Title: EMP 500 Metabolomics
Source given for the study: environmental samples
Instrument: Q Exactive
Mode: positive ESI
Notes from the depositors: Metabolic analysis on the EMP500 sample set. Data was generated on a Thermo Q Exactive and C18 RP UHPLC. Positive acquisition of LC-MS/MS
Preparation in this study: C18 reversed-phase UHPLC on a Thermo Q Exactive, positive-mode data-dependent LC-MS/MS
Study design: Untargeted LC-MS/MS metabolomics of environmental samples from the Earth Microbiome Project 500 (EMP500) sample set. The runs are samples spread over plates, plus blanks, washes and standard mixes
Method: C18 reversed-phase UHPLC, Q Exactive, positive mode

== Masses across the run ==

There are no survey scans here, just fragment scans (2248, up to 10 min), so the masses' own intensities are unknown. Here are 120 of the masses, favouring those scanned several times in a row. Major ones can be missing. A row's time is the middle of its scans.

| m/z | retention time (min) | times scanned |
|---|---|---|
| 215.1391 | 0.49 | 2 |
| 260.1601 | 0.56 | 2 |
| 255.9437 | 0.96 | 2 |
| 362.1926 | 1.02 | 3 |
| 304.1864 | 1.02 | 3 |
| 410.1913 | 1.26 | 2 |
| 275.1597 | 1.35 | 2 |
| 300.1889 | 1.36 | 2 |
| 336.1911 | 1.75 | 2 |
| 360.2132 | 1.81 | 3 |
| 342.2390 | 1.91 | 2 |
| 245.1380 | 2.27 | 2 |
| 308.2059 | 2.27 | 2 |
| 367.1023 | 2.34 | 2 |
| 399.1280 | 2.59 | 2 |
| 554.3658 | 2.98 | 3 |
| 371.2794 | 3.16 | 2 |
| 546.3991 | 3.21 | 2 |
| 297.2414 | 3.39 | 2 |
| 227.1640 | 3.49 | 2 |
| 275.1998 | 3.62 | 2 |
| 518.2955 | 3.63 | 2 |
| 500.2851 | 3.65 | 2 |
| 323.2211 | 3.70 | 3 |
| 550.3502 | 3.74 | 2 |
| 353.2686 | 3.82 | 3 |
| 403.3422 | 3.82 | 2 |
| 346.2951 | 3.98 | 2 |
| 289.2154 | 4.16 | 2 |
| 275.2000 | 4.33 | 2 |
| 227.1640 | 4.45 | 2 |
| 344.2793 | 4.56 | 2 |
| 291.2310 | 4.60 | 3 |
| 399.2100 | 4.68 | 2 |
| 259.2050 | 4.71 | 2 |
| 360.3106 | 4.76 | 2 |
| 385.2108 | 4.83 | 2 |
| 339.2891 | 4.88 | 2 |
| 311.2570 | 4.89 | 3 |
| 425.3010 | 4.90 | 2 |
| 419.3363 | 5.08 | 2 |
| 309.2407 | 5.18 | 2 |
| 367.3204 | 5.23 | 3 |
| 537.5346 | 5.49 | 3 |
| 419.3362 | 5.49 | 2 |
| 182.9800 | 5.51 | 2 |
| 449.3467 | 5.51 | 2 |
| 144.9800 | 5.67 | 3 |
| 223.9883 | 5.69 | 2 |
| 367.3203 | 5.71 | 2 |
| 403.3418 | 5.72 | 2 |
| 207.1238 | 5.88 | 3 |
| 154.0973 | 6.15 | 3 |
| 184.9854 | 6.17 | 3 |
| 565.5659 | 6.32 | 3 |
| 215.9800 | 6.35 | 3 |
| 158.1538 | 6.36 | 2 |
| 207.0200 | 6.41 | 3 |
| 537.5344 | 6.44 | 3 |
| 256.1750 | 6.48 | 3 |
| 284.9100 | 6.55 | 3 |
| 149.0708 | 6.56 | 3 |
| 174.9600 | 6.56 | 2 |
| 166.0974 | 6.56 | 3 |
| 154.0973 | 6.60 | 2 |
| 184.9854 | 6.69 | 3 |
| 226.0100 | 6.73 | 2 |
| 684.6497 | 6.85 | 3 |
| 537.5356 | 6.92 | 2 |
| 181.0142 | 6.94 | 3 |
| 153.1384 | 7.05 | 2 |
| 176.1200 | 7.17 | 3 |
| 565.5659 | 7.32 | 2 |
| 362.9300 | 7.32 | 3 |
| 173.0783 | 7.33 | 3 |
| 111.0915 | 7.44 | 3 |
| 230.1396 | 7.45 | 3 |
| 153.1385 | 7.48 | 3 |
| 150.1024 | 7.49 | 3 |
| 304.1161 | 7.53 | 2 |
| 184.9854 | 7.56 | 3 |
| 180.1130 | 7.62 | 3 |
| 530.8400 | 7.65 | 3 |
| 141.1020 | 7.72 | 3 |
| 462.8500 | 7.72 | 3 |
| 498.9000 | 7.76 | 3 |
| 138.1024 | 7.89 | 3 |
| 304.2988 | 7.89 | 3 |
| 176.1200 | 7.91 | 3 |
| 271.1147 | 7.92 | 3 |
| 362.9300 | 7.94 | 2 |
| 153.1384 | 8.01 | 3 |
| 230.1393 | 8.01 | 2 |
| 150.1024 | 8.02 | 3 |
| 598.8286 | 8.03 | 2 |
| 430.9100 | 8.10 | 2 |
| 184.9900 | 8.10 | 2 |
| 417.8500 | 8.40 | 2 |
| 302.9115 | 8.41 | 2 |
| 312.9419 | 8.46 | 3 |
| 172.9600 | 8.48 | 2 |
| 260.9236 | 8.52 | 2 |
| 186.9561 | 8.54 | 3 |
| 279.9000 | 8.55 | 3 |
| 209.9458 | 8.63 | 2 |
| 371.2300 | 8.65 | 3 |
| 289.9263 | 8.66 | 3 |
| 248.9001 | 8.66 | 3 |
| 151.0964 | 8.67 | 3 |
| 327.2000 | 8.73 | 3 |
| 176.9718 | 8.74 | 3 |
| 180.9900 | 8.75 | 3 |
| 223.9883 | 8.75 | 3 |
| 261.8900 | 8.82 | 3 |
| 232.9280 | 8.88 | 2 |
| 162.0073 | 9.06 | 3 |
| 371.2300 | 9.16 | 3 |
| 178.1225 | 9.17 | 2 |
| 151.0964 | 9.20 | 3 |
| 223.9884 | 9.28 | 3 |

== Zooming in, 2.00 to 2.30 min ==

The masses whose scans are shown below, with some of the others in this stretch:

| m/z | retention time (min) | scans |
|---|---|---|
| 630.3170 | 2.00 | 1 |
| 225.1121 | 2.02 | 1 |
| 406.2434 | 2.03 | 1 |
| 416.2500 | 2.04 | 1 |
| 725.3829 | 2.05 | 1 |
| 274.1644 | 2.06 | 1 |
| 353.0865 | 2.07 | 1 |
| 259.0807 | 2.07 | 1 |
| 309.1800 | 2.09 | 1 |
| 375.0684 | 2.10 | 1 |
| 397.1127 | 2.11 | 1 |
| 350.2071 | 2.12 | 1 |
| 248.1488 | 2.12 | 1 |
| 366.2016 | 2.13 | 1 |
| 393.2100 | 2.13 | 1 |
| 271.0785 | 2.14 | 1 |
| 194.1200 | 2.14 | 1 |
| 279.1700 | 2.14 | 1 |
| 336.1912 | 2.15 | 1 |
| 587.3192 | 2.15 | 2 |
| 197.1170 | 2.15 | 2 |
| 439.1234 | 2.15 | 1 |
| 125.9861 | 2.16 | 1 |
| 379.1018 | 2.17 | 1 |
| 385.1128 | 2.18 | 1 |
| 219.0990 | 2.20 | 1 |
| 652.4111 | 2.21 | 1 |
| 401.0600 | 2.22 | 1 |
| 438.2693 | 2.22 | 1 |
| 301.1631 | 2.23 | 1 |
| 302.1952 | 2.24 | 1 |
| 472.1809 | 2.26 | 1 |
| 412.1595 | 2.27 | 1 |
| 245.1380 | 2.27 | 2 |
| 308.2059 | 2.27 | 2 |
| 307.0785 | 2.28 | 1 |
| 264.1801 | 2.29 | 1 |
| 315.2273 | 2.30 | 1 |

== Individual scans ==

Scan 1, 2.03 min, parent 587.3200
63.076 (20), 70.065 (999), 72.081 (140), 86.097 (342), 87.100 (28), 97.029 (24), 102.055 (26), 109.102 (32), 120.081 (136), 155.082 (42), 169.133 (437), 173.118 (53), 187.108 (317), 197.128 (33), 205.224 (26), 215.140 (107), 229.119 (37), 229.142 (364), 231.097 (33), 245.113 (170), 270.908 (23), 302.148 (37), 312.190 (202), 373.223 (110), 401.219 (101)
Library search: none. No formula scored well. Fragments with one fitting formula: 173.118 C9H17O3+, 120.081 C8H10N+, 86.097 C5H12N+, 72.081 C4H10N+, 70.065 C4H8N+. Possible markers: 86.097 (leucine or isoleucine immonium), 70.065 (proline immonium).

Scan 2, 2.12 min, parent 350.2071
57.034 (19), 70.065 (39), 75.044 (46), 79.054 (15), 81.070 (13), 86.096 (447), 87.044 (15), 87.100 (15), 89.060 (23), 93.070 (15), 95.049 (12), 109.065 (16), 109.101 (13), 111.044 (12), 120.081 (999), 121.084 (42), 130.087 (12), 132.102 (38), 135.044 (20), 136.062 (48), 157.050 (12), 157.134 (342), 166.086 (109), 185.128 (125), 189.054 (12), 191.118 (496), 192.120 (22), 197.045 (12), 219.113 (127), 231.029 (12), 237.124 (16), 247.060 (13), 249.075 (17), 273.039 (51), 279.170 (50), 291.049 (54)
Likely formula C18H27N3O4 ([M+H]+, ion C18H28N3O4+). (p = 0.98).
Peaks:
- 279.170 C15H23N2O3+ loss of C3H5NO
- 219.113 C12H15N2O2+
- 191.118 C11H15N2O+
- 185.128 C9H17N2O2+
- 166.086 C9H12NO2+
- 157.134 C8H17N2O+
- 120.081 C8H10N+
- 86.096 C5H12N+
- 75.044 C3H7O2+
Chance of each structure for C18H27N3O4 [M+H]+:
- 0.16 Ala-Phe-Leu, CC(C)CC(NC(=O)C(Cc1ccccc1)NC(=O)C(C)N)C(=O)O
- 0.12 Ala-Phe-Ile, CCC(C)C(NC(=O)C(Cc1ccccc1)NC(=O)C(C)N)C(=O)O
- 0.72 other

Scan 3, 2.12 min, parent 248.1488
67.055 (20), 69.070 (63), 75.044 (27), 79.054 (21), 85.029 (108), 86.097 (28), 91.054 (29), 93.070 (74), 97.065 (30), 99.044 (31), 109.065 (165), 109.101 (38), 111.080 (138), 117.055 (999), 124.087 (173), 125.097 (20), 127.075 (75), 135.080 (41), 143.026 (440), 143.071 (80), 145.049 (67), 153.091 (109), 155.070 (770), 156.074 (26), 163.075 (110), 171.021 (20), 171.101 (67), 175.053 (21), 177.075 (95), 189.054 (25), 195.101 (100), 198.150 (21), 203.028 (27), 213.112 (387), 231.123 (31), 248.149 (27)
Tentative composition C11H22NO5+. (p = 0.82).
Peaks:
- 248.149 C11H22NO5+ (precursor)
- 213.112 C11H17O4+ loss of H2O + NH3
- 195.101 C11H15O3+ loss of 2 H2O + NH3
- 177.075 C7H13O5+ loss of C4H9N
- 171.101 C9H15O3+ loss of C2H7NO2
- 163.075 C10H11O2+
- 155.070 C8H11O3+
- 153.091 C9H13O2+
- 145.049 C6H9O4+
- 143.071 C7H11O3+
- 135.080 C9H11O+
- 127.075 C7H11O2+
- 117.055 C5H9O3+
- 111.080 C7H11O+
- 109.065 C7H9O+
- 93.070 C7H9+
- 85.029 C4H5O2+
- 69.070 C5H9+

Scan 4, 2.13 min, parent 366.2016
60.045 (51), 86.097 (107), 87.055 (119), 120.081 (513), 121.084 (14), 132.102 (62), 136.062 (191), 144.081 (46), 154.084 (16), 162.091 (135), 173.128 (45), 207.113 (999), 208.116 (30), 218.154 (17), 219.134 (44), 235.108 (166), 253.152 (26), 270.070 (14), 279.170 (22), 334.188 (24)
Likely formula C18H27N3O5 ([M+H]+, ion C18H28N3O5+). (p = 0.99).
Peaks:
- 235.108 C12H15N2O3+
- 219.134 C9H19N2O4+
- 207.113 C11H15N2O2+
- 173.128 C8H17N2O2+
- 162.091 C10H12NO+
- 144.081 C10H10N+
- 132.102 C6H14NO2+
- 120.081 C8H10N+
- 87.055 C3H7N2O+
- 86.097 C5H12N+
- 60.045 C2H6NO+
Chance of each structure for C18H27N3O5 [M+H]+:
- 0.20 Ser-Phe-Leu, CC(C)CC(NC(=O)C(Cc1ccccc1)NC(=O)C(N)CO)C(=O)O
- 0.14 Ser-Phe-Ile, CCC(C)C(NC(=O)C(Cc1ccccc1)NC(=O)C(N)CO)C(=O)O
- 0.66 other

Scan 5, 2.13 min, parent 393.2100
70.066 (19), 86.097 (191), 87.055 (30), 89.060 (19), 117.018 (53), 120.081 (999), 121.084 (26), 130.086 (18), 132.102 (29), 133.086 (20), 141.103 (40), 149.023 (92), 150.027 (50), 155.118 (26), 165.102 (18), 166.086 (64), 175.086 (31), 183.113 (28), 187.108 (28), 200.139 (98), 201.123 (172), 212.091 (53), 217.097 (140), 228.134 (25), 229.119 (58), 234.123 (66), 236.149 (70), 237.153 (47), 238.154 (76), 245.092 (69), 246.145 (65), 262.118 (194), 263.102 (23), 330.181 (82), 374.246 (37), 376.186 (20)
Likely formula C19H28N4O5 ([M+H]+, ion C19H29N4O5+). (p = 0.97).
Peaks:
- 330.181 C18H24N3O3+ loss of CH5NO2
- 262.118 C13H16N3O3+
- 246.145 C10H20N3O4+
- 245.092 C13H13N2O3+
- 238.154 C12H20N3O2+
- 236.149 C10H22NO5+
- 234.123 C12H16N3O2+
- 229.119 C10H17N2O4+
- 217.097 C12H13N2O2+
- 212.091 C10H14NO4+
- 201.123 C9H17N2O3+
- 200.139 C9H18N3O2+
- 166.086 C9H12NO2+
- 149.023 C8H5O3+
- 141.103 C7H13N2O+
- 120.081 C8H10N+
- 117.018 C4H5O4+
- 86.097 C5H12N+
Chance of each structure for C19H28N4O5 [M+H]+:
- 0.12 Phe-Asn-Ile, CCC(C)C(NC(=O)C(CC(N)=O)NC(=O)C(N)Cc1ccccc1)C(=O)O
- 0.04 Phe-Asn-Leu, CC(C)CC(NC(=O)C(CC(N)=O)NC(=O)C(N)Cc1ccccc1)C(=O)O
- 0.84 other

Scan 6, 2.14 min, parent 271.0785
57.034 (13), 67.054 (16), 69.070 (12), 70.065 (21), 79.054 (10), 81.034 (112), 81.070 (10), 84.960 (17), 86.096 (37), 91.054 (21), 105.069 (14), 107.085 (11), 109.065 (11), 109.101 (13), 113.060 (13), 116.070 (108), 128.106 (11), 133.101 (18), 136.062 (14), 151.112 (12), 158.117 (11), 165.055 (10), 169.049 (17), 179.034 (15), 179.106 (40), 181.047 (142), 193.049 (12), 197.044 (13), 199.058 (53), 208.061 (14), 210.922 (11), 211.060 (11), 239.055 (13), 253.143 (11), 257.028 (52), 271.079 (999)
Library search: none. No formula scored well. Fragments with one fitting formula: 133.101 C10H13+, 116.070 C5H10NO2+, 109.065 C7H9O+, 107.085 C8H11+, 105.069 C8H9+, 91.054 C7H7+, 81.070 C6H9+, 81.034 C5H5O+, 79.054 C6H7+, 70.065 C4H8N+, 69.070 C5H9+, 67.054 C5H7+, 57.034 C3H5O+.

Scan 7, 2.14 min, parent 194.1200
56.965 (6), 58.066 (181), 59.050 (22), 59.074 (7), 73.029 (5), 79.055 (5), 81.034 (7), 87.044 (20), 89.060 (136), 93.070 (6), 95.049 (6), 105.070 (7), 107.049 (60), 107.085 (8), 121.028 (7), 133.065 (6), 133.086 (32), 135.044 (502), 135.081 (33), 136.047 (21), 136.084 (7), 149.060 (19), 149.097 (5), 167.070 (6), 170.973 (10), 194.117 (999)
Likely formula C11H15NO2 ([M+H]+, ion C11H16NO2+). (p = 0.82).
Peaks:
- 194.117 C11H16NO2+ (precursor)
- 135.081 C9H11O+ loss of C2H5NO
- 135.044 C8H7O2+ loss of C3H9N
- 107.049 C7H7O+ loss of C4H9NO
- 59.050 C3H7O+
- 58.066 C3H8N+
Chance of each structure for C11H15NO2 [M+H]+:
- 0.20 Butyl 4-aminobenzoate, CCCCOC(=O)c1ccc(N)cc1
- 0.04 pentyl pyridine-4-carboxylate, CCCCCOC(=O)c1ccncc1
- 0.76 other

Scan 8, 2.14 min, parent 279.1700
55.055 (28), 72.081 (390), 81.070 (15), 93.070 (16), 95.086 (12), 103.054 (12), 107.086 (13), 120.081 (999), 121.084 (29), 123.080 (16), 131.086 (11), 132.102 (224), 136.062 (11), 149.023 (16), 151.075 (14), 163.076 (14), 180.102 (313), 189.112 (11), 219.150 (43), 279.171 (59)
Likely formula C15H22N2O3 ([M+H]+, ion C15H23N2O3+). (p = 0.84). Likely class: Carboxylic acids and derivatives.
Peaks:
- 279.171 C15H23N2O3+ (precursor)
- 219.150 C13H19N2O+ loss of C2H4O2
- 180.102 C10H14NO2+ loss of C5H9NO
- 132.102 C6H14NO2+
- 120.081 C8H10N+
- 72.081 C4H10N+

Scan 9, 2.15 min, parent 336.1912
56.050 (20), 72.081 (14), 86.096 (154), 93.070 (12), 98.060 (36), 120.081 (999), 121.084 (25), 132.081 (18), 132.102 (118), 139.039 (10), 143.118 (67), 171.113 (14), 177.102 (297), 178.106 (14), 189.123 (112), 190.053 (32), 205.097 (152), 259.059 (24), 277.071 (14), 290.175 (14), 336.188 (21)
[M+H]+ of C17H25N3O4; a weak lead is Gly-Leu-Phe, CC(C)CC(NC(=O)CN)C(=O)NC(Cc1ccccc1)C(=O)O or something close to it. (p = 0.51).
Peaks:
- 336.188 C17H26N3O4+ (precursor)
- 205.097 C11H13N2O2+
- 189.123 C8H17N2O3+
- 177.102 C10H13N2O+
- 143.118 C7H15N2O+
- 132.102 C6H14NO2+
- 120.081 C8H10N+
- 86.096 C5H12N+
Chance of each structure for C17H25N3O4 [M+H]+:
- 0.29 Gly-Leu-Phe, CC(C)CC(NC(=O)CN)C(=O)NC(Cc1ccccc1)C(=O)O
- 0.05 Gly-Phe-Leu, CC(C)CC(NC(=O)C(Cc1ccccc1)NC(=O)CN)C(=O)O
- 0.05 Gly-Phe-Ile, CCC(C)C(NC(=O)C(Cc1ccccc1)NC(=O)CN)C(=O)O
- 0.05 Gly-Ile-Phe, CCC(C)C(NC(=O)CN)C(=O)NC(Cc1ccccc1)C(=O)O
- 0.56 other

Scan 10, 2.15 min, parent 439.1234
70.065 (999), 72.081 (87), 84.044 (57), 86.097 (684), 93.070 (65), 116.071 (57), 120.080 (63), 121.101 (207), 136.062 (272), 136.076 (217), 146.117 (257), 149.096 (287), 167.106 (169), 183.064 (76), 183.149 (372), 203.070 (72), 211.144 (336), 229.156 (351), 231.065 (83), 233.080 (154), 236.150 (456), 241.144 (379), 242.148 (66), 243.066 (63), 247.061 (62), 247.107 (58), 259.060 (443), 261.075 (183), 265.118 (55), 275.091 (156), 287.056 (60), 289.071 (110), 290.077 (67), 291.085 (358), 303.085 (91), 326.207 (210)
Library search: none. No formula scored well. Mass differences fit C6H12O6 to 259.060. Fragments with one fitting formula: 121.101 C9H13+, 120.080 C8H10N+, 116.071 C5H10NO2+, 93.070 C7H9+, 86.097 C5H12N+, 84.044 C4H6NO+, 72.081 C4H10N+, 70.065 C4H8N+. Possible markers: 86.097 (leucine or isoleucine immonium), 70.065 (proline immonium).

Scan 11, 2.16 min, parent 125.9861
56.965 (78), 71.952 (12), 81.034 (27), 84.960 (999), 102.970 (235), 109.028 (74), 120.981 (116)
Probably not a sample metabolite as such: calcium adduct ion, CaC3H4NO2+. (p = 0.65)

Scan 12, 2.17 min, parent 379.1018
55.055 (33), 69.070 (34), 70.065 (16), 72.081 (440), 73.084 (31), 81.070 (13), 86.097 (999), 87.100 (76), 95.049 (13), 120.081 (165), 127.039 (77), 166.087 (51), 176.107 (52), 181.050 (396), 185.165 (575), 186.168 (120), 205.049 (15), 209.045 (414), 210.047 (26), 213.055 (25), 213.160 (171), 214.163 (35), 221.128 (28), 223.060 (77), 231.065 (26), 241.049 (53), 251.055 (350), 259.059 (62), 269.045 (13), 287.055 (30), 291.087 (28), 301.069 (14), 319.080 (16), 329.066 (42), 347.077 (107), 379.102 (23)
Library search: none. No formula scored well. Mass differences fit CH4O to 347.077. Fragments with one fitting formula: 127.039 C6H7O3+, 120.081 C8H10N+, 86.097 C5H12N+, 72.081 C4H10N+. Possible markers: 120.081 (phenylalanine immonium), 86.097 (leucine or isoleucine immonium).

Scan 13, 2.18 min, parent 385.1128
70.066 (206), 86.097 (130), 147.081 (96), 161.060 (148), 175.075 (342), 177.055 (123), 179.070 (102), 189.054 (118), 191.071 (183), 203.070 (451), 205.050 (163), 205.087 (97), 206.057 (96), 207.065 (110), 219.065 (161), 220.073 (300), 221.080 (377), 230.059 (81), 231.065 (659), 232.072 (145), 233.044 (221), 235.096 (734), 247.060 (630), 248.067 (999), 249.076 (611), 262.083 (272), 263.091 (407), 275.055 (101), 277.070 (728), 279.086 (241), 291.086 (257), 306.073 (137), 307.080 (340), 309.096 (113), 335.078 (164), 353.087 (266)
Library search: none. Formula candidates: C18H17N4O6+, score 0.12. Mass differences fit CH4O to 353.087, C6H12O6 to 205.050. Fragments with one fitting formula: 86.097 C5H12N+, 70.066 C4H8N+. Possible markers: 70.066 (proline immonium).

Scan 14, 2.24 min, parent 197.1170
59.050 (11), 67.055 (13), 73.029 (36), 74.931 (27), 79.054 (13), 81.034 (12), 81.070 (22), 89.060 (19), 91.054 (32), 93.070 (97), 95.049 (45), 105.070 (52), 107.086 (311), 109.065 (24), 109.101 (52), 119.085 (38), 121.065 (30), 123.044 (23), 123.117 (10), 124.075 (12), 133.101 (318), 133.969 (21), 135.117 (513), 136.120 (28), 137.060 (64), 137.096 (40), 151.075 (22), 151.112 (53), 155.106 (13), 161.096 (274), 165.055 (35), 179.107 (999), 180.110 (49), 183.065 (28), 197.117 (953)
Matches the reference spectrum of Loliolide. Formula C11H16O3, ion [M+H]+, structure C1C(O)CC(C)(C)C2=CC(=O)OC12C.
Peaks:
- 197.117 C11H17O3+ (precursor)
- 179.107 C11H15O2+ loss of H2O
- 161.096 C11H13O+ loss of 2 H2O
- 151.112 C10H15O+ loss of CH2O2
- 151.075 C9H11O2+ loss of C2H6O
- 137.096 C9H13O+ loss of C2H4O2
- 137.060 C8H9O2+ loss of C3H8O
- 135.117 C10H15+ loss of CH2O3
- 133.101 C10H13+ loss of CH2O2 + H2O
- 123.117 C9H15+ loss of C2H2O3
- 123.044 C7H7O2+ loss of C4H10O
- 121.065 C8H9O+ loss of C3H8O2
- 119.085 C9H11+ loss of C2H6O3
- 109.101 C8H13+ loss of C3H4O3
- 109.065 C7H9O+ loss of C4H8O2
- 107.086 C8H11+ loss of C3H6O3
- 105.070 C8H9+ loss of C3H8O3
- 95.049 C6H7O+
- 93.070 C7H9+
- 91.054 C7H7+
- 81.070 C6H9+
- 79.054 C6H7+

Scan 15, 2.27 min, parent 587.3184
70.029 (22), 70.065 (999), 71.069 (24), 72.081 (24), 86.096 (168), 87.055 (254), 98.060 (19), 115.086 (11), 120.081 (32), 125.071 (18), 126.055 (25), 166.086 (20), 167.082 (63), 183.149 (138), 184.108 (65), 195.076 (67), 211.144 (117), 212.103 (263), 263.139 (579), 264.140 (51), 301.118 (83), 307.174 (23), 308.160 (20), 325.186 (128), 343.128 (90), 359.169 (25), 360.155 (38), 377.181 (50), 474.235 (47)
Likely formula C29H42N6O7 ([M+H]+, ion C29H43N6O7+). (p = 1.00).
Peaks:
- 474.235 C23H32N5O6+
- 377.181 C18H25N4O5+
- 343.128 C18H19N2O5+
- 325.186 C15H25N4O4+
- 301.118 C16H17N2O4+
- 263.139 C14H19N2O3+
- 212.103 C9H14N3O3+
- 211.144 C11H19N2O2+
- 195.076 C9H11N2O3+
- 184.108 C8H14N3O2+
- 183.149 C10H19N2O+
- 167.082 C8H11N2O2+
- 87.055 C3H7N2O+
- 86.096 C5H12N+
- 70.065 C4H8N+

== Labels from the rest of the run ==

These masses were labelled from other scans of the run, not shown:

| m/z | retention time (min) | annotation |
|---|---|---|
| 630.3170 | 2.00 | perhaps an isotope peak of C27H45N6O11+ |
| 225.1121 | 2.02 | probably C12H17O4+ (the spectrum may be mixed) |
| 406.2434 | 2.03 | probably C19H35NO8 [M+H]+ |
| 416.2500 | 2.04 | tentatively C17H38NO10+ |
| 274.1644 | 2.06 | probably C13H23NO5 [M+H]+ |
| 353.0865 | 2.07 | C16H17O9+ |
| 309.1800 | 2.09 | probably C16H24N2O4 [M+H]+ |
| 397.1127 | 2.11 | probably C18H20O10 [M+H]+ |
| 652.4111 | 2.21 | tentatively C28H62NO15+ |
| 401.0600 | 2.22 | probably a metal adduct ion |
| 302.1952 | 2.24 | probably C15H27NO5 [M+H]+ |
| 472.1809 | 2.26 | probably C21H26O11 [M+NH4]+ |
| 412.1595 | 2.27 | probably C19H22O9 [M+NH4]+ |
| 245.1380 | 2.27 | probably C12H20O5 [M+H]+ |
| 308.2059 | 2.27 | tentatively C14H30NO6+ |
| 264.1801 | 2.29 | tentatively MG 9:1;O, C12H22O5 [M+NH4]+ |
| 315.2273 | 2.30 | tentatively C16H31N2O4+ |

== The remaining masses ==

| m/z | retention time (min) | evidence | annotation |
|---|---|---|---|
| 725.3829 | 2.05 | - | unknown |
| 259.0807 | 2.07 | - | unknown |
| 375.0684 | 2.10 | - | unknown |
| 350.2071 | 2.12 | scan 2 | probably C18H27N3O4 [M+H]+ |
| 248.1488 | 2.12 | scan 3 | tentatively C11H22NO5+ |
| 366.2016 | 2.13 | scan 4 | probably C18H27N3O5 [M+H]+ |
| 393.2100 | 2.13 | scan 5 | probably C19H28N4O5 [M+H]+ |
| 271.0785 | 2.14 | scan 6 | unknown |
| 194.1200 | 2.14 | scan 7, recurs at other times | probably C11H15NO2 [M+H]+ (perhaps background, or a peak's tail) |
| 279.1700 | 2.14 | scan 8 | probably C15H22N2O3 [M+H]+ |
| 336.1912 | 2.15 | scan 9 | tentatively Gly-Leu-Phe or an isomer, C17H25N3O4 [M+H]+ |
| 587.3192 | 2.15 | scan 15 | probably C29H42N6O7 [M+H]+ |
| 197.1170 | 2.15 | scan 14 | putatively Loliolide, C11H16O3 [M+H]+ |
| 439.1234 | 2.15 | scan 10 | unknown |
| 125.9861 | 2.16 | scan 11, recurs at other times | probably a calcium adduct ion (perhaps background, or a peak's tail) |
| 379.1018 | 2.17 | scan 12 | unknown |
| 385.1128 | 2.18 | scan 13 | unknown |
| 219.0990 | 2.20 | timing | probably [M+Na]+ of the molecule that gives 197.1170 (putatively Loliolide) |
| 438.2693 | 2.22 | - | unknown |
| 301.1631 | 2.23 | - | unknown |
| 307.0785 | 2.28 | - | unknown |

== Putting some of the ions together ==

- At 2.15 min, 2 masses probably come from one molecule, putatively Loliolide (C11H16O3): 197.1170 [M+H]+ and 219.0990 [M+Na]+.